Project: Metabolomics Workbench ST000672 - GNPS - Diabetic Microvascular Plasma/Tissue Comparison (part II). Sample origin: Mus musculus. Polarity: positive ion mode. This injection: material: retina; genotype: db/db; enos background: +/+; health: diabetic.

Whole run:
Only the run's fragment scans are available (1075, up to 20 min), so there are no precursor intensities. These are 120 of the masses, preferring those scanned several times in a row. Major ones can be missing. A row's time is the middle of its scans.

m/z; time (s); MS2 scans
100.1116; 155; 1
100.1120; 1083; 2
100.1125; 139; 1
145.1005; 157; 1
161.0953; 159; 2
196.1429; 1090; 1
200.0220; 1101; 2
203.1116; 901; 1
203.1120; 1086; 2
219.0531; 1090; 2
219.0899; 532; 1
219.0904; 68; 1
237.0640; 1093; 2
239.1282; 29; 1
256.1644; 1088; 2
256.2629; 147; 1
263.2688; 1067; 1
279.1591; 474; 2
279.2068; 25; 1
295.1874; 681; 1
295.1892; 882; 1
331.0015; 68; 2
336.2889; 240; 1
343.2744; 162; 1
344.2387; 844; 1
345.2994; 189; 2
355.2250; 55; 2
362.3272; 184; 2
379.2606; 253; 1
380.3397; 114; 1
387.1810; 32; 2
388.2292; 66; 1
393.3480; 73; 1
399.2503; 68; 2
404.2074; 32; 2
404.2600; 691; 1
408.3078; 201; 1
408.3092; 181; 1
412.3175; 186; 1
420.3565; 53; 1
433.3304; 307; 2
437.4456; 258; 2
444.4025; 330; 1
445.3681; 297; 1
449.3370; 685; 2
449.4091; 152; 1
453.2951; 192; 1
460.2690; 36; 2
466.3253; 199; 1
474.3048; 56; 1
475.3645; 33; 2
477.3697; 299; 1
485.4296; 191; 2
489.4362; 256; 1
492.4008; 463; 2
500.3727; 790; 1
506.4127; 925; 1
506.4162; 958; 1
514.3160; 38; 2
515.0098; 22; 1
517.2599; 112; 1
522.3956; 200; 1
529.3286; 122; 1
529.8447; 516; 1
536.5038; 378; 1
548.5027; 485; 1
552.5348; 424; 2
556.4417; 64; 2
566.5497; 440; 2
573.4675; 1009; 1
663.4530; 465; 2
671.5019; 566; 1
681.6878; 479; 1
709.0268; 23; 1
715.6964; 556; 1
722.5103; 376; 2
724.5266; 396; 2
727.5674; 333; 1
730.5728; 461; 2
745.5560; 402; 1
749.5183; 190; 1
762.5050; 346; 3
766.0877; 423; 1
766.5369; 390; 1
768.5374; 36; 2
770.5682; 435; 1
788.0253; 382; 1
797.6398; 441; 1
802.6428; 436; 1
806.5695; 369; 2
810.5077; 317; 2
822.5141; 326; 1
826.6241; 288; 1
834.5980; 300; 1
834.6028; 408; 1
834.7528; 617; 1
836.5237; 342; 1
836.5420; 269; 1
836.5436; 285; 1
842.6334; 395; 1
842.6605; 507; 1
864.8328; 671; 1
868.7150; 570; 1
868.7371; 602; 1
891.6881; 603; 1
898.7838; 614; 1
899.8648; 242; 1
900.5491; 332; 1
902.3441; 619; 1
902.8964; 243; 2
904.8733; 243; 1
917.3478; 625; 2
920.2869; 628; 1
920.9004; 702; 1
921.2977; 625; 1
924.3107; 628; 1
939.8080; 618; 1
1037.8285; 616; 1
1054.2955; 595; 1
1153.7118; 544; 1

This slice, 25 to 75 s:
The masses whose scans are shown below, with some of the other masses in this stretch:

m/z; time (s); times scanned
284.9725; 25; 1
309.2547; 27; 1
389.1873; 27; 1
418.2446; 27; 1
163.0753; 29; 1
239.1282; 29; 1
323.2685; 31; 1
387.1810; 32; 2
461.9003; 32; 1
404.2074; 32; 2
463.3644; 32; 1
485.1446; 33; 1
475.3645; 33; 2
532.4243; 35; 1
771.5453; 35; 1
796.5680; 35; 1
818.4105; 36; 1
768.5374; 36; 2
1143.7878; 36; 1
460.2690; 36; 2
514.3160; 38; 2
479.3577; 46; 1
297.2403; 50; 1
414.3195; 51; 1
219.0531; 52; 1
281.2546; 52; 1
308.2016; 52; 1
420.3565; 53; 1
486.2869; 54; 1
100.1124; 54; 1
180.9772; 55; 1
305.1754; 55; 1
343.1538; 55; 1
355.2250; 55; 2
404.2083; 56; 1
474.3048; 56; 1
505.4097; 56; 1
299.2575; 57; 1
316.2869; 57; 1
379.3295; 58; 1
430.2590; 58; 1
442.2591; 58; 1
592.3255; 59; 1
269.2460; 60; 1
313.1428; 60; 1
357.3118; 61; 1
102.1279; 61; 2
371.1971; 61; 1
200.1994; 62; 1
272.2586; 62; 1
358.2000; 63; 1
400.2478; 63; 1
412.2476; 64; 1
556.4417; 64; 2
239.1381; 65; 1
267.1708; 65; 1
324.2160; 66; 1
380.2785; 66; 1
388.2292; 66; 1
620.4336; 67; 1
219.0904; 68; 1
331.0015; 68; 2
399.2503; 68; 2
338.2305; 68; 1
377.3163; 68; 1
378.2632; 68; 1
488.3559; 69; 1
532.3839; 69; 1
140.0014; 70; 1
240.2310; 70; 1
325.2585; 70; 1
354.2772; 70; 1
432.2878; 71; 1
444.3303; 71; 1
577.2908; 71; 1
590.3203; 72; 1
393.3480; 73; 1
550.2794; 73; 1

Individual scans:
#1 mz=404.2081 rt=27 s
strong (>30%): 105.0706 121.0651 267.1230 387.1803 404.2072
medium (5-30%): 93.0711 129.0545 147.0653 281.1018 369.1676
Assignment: Ion C22H30NO6+, likely [M+NH4]+ of C22H26O6; structure open.
Candidates for C22H26O6 [M+NH4]+, with the chance of each:
- Cc1ccc(C2OC3COC(c4ccc(C)cc4)OC3C(C(O)CO)O2)cc1: 47%
- Cc1cccc(C2OC3COC(c4cccc(C)c4)OC3C(C(O)CO)O2)c1: 6%
- Cc1ccccc1C1OC2COC(c3ccccc3C)OC2C(C(O)CO)O1: 5%
- Cc1ccc(C2OCC(C3OC(c4ccc(C)cc4)OC3C(O)CO)O2)cc1: 4%
- other: 38%
Annotated peaks:
- 404.2072: C22H30NO6+ (precursor)
- 387.1803: C22H27O6+ loss of NH3
- 369.1676: C22H25O5+ loss of H2O + NH3
- 281.1018: C14H17O6+
- 267.1230: C14H19O5+
- 147.0653: C6H11O4+
- 129.0545: C6H9O3+
- 121.0651: C8H9O+
- 105.0706: C8H9+

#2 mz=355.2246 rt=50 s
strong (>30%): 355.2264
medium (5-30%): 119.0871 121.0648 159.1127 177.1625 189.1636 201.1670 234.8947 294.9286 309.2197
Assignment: Best ion formula, uncertain: C23H31O3+. A better scan would help confirm this.

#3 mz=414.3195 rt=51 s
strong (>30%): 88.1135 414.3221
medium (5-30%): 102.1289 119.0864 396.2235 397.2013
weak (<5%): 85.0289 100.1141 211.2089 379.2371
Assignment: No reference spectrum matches. No formula scored well. Fragments with one fitting formula: 119.0864 C9H11+, 85.0289 C4H5O2+.

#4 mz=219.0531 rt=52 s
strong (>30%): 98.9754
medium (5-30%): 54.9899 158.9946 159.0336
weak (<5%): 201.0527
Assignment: Reads as metal adduct ion.

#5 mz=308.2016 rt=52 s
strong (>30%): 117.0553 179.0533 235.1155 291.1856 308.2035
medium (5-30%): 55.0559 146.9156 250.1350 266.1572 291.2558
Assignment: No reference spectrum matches. No formula scored well. Fragments with one fitting formula: 117.0553 C5H9O3+.

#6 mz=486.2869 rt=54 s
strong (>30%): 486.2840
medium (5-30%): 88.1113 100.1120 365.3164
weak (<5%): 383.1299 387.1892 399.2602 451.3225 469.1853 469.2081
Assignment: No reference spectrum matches. No formula scored well. Fragments with one fitting formula: 100.1120 C6H14N+, 88.1113 C5H14N+.

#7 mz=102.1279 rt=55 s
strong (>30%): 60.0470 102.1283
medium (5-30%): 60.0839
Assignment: Best ion formula, uncertain: C6H16N+.

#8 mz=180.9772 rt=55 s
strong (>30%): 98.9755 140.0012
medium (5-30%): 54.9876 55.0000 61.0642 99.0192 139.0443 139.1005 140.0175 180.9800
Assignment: Reads as inorganic or metal-containing ion.

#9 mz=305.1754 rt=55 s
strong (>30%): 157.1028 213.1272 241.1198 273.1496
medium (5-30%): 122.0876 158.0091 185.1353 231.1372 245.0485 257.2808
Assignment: Best ion formula, uncertain: C18H25O4+.

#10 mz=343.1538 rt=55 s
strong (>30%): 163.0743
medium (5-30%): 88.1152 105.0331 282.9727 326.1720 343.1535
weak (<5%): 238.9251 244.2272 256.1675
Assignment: The ion is C20H23O5+. A better scan would help confirm this.

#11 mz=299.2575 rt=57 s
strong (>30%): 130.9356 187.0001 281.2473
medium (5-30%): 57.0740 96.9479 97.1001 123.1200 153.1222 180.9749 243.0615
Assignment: The ion is C18H35O3+. A better scan would help confirm this.

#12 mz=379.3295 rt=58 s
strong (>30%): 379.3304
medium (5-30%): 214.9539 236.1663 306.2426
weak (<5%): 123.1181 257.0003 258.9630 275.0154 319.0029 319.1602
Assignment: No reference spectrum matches. No formula scored well.

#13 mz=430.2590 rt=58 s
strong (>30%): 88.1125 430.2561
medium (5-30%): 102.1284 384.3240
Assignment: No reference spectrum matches. Tentative formulas, best first: C25H36NO5+ 0.45. Fragments with one fitting formula: 102.1284 C6H16N+, 88.1125 C5H14N+.

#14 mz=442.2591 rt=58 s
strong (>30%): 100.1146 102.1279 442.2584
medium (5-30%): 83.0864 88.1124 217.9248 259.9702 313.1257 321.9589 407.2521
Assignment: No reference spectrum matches. No formula scored well. Fragments with one fitting formula: 102.1279 C6H16N+, 88.1124 C5H14N+, 83.0864 C6H11+.

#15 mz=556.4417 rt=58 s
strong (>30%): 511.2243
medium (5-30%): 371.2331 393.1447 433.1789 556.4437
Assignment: Best ion formula, uncertain: C28H62NO9+. A better scan would help confirm this. Much of the strong signal is not assigned to this ion.

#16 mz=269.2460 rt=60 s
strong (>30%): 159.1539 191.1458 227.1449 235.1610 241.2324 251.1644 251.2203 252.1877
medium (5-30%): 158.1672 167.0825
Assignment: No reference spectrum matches. No formula scored well.

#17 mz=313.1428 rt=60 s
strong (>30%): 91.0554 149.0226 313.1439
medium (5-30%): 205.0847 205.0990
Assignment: [M+H]+ of C19H20O4; probably Benzyl butyl phthalate, CCCCOC(=O)c1ccccc1C(=O)OCc1ccccc1 or a near isomer. Class: Benzene and substituted derivatives. A better scan would help confirm this.
Annotated peaks:
- 313.1439: C19H21O4+ (precursor)
- 205.0847: C12H13O3+
- 149.0226: C8H5O3+

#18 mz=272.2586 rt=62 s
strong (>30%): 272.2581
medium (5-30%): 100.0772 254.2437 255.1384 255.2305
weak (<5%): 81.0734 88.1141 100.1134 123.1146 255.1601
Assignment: The ion is C16H34NO2+.

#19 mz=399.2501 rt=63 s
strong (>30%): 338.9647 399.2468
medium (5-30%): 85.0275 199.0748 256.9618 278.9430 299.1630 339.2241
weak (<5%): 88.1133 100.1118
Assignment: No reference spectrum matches. No formula scored well. Fragments with one fitting formula: 100.1118 C6H14N+, 85.0275 C4H5O2+.

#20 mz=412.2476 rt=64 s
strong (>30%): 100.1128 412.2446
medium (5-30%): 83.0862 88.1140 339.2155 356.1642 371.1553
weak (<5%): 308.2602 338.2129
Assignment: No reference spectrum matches. Tentative formulas, best first: C25H34NO4+ 0.68. The first would be C25H33NO4 as [M+H]+. Under C25H34NO4+: assigned ions: 338.2129 C22H28NO2+, 100.1128 C6H14N+, 83.0862 C6H11+.

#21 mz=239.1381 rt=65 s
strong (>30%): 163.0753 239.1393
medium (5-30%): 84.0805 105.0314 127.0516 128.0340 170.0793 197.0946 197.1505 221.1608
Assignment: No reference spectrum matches. No formula scored well. Fragments with one fitting formula: 128.0340 C5H6NO3+, 84.0805 C5H10N+. Often a marker: 84.0805 (lysine or pipecolate immonium); isomers are possible.

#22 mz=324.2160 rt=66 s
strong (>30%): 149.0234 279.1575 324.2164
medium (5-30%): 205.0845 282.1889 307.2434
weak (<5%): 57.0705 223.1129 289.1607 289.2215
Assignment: The ion is C18H30NO4+. A better scan would help confirm this.
Annotated peaks:
- 324.2164: C18H30NO4+ (precursor)
- 279.1575: C16H23O4+ loss of C2H7N
- 149.0234: C8H5O3+
- 57.0705: C4H9+

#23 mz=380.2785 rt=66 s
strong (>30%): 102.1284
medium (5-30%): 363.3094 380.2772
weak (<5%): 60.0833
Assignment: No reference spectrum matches. Tentative formulas, best first: C22H38NO4+ 0.47. Fragments with one fitting formula: 102.1284 C6H16N+.

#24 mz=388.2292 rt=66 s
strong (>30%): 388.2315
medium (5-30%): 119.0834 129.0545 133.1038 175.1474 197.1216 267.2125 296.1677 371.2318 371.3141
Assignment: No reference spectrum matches. No formula scored well.

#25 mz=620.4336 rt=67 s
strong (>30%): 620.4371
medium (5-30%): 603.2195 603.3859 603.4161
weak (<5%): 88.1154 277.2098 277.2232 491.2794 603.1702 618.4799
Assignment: The ion is C32H62NO10+. A better scan would help confirm this.

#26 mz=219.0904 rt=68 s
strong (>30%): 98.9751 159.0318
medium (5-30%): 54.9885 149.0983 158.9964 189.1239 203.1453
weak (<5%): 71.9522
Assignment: Reads as metal adduct ion.

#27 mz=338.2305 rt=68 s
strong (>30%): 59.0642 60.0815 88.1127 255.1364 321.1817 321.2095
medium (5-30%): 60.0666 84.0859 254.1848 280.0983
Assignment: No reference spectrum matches. No formula scored well. Fragments with one fitting formula: 88.1127 C5H14N+, 60.0815 C3H10N+.

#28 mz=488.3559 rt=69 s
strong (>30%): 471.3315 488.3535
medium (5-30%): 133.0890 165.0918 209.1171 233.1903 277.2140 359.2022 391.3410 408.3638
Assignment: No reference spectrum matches. No formula scored well. Losses from the precursor: NH3 to 471.3315. Fragments with one fitting formula: 165.0918 C10H13O2+.

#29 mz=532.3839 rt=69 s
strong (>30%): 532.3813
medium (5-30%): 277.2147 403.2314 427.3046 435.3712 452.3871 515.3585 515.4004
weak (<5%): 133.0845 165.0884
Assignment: The ion is C28H54NO8+. Class: Benzene and substituted derivatives. A better scan would help confirm this.
Annotated peaks:
- 532.3813: C28H54NO8+ (precursor)
- 515.3585: C28H51O8+ loss of NH3
- 435.3712: C27H49NO3+•
- 427.3046: C24H43O6+
- 403.2314: C20H35O8+
- 277.2147: C18H29O2+

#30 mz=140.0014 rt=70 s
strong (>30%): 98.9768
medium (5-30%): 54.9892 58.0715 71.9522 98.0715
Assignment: Reads as inorganic or metal-containing ion.

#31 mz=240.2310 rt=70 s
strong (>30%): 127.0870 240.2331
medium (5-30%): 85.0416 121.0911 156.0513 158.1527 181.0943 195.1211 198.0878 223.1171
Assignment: The ion is C15H30NO+. A better scan would help confirm this.

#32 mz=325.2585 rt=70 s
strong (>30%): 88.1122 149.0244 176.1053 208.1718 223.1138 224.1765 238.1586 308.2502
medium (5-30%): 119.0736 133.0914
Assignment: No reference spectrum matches. No formula scored well. Fragments with one fitting formula: 88.1122 C5H14N+.

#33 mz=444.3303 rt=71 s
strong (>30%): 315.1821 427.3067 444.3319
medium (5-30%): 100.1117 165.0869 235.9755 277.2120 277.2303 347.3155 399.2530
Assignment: [M+NH4]+ of C24H42O6; best candidate, uncertain: CC(C)(C)CC(C)(C)c1ccc(OCCOCCOCCOCCOCCO)cc1. Class: Benzene and substituted derivatives. A better scan would help confirm this.
Candidates for C24H42O6 [M+NH4]+, with the chance of each:
- CC(C)(C)CC(C)(C)c1ccc(OCCOCCOCCOCCOCCO)cc1: 68%
- other: 32%
Annotated peaks:
- 444.3319: C24H46NO6+ (precursor)
- 427.3067: C24H43O6+ loss of NH3
- 347.3155: C20H43O4+ loss of C4H3NO2
- 315.1821: C16H27O6+

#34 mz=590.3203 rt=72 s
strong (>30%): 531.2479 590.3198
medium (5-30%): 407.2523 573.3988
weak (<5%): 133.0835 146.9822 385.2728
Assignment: A weak lead: LPC 22:6, C30H50NO7P, [M+Na]+.
Annotated peaks:
- 590.3198: C30H50NNaO7P+ (precursor)
- 531.2479: C27H41NaO7P+ loss of C3H9N
- 146.9822: C2H5NaO4P+

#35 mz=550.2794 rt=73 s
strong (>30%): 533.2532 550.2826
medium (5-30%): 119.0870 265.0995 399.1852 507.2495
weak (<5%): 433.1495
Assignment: Best ion formula, uncertain: C32H40NO7+.
Annotated peaks:
- 550.2826: C32H40NO7+ (precursor)
- 533.2532: C32H37O7+ loss of NH3

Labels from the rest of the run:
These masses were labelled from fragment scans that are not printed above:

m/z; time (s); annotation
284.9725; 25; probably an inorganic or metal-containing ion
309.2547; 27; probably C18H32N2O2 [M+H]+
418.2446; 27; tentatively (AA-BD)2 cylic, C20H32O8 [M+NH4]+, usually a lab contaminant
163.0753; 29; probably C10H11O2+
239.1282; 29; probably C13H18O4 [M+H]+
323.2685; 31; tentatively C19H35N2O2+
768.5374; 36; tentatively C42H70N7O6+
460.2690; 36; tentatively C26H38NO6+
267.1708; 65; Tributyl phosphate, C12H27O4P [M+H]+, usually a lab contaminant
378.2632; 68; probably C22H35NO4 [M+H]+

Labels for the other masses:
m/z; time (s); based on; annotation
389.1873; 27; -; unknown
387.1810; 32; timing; probably [M+H]+ of the molecule that gives 404.2074 (C22H26O6)
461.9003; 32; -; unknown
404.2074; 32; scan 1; probably C22H26O6 [M+NH4]+
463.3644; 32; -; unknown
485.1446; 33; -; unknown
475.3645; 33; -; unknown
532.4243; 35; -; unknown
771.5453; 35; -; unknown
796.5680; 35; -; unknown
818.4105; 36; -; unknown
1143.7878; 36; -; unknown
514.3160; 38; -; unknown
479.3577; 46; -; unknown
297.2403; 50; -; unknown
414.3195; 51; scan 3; unknown
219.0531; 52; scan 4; probably a metal adduct ion
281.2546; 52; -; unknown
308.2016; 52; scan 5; unknown
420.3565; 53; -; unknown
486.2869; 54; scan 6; unknown
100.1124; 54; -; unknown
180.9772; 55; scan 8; probably an inorganic or metal-containing ion
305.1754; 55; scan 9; tentatively C18H25O4+
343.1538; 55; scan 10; probably C20H23O5+
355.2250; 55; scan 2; tentatively C23H31O3+
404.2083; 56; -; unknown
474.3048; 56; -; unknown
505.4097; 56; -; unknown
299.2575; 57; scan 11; probably C18H35O3+
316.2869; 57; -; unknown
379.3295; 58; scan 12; unknown
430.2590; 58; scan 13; unknown
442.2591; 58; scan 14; unknown
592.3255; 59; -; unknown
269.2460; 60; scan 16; unknown
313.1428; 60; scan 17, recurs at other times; likely Benzyl butyl phthalate or an isomer, C19H20O4 [M+H]+, usually a lab contaminant (perhaps background, or a peak's tail)
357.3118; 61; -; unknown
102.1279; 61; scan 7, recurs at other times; tentatively C6H16N+ (perhaps background, or a peak's tail)
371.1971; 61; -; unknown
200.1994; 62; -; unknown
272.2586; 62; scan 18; probably C16H34NO2+
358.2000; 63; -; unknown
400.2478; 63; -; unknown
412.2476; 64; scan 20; unknown
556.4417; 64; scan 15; tentatively C28H62NO9+ (the spectrum may be mixed)
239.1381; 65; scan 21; unknown
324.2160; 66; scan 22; probably C18H30NO4+
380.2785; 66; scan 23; unknown
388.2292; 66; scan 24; unknown
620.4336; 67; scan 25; probably C32H62NO10+
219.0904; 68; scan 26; probably a metal adduct ion
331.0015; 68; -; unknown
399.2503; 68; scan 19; unknown
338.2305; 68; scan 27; unknown
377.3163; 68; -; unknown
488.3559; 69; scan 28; unknown
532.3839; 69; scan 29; probably C28H54NO8+
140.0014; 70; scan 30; probably an inorganic or metal-containing ion
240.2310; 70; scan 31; probably C15H30NO+
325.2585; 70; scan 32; unknown
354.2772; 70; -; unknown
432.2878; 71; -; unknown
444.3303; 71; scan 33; tentatively CC(C)(C)CC(C)(C)c1ccc(OCCOCCOCCOCCOCCO)cc1, C24H42O6 [M+NH4]+, usually a lab contaminant
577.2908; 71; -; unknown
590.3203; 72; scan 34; tentatively LPC 22:6, C30H50NO7P [M+Na]+
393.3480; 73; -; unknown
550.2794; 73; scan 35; tentatively C32H40NO7+

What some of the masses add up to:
- At 32 s, 2 masses probably come from one molecule, C22H26O6: 404.2074 [M+NH4]+ and 387.1810 [M+H]+.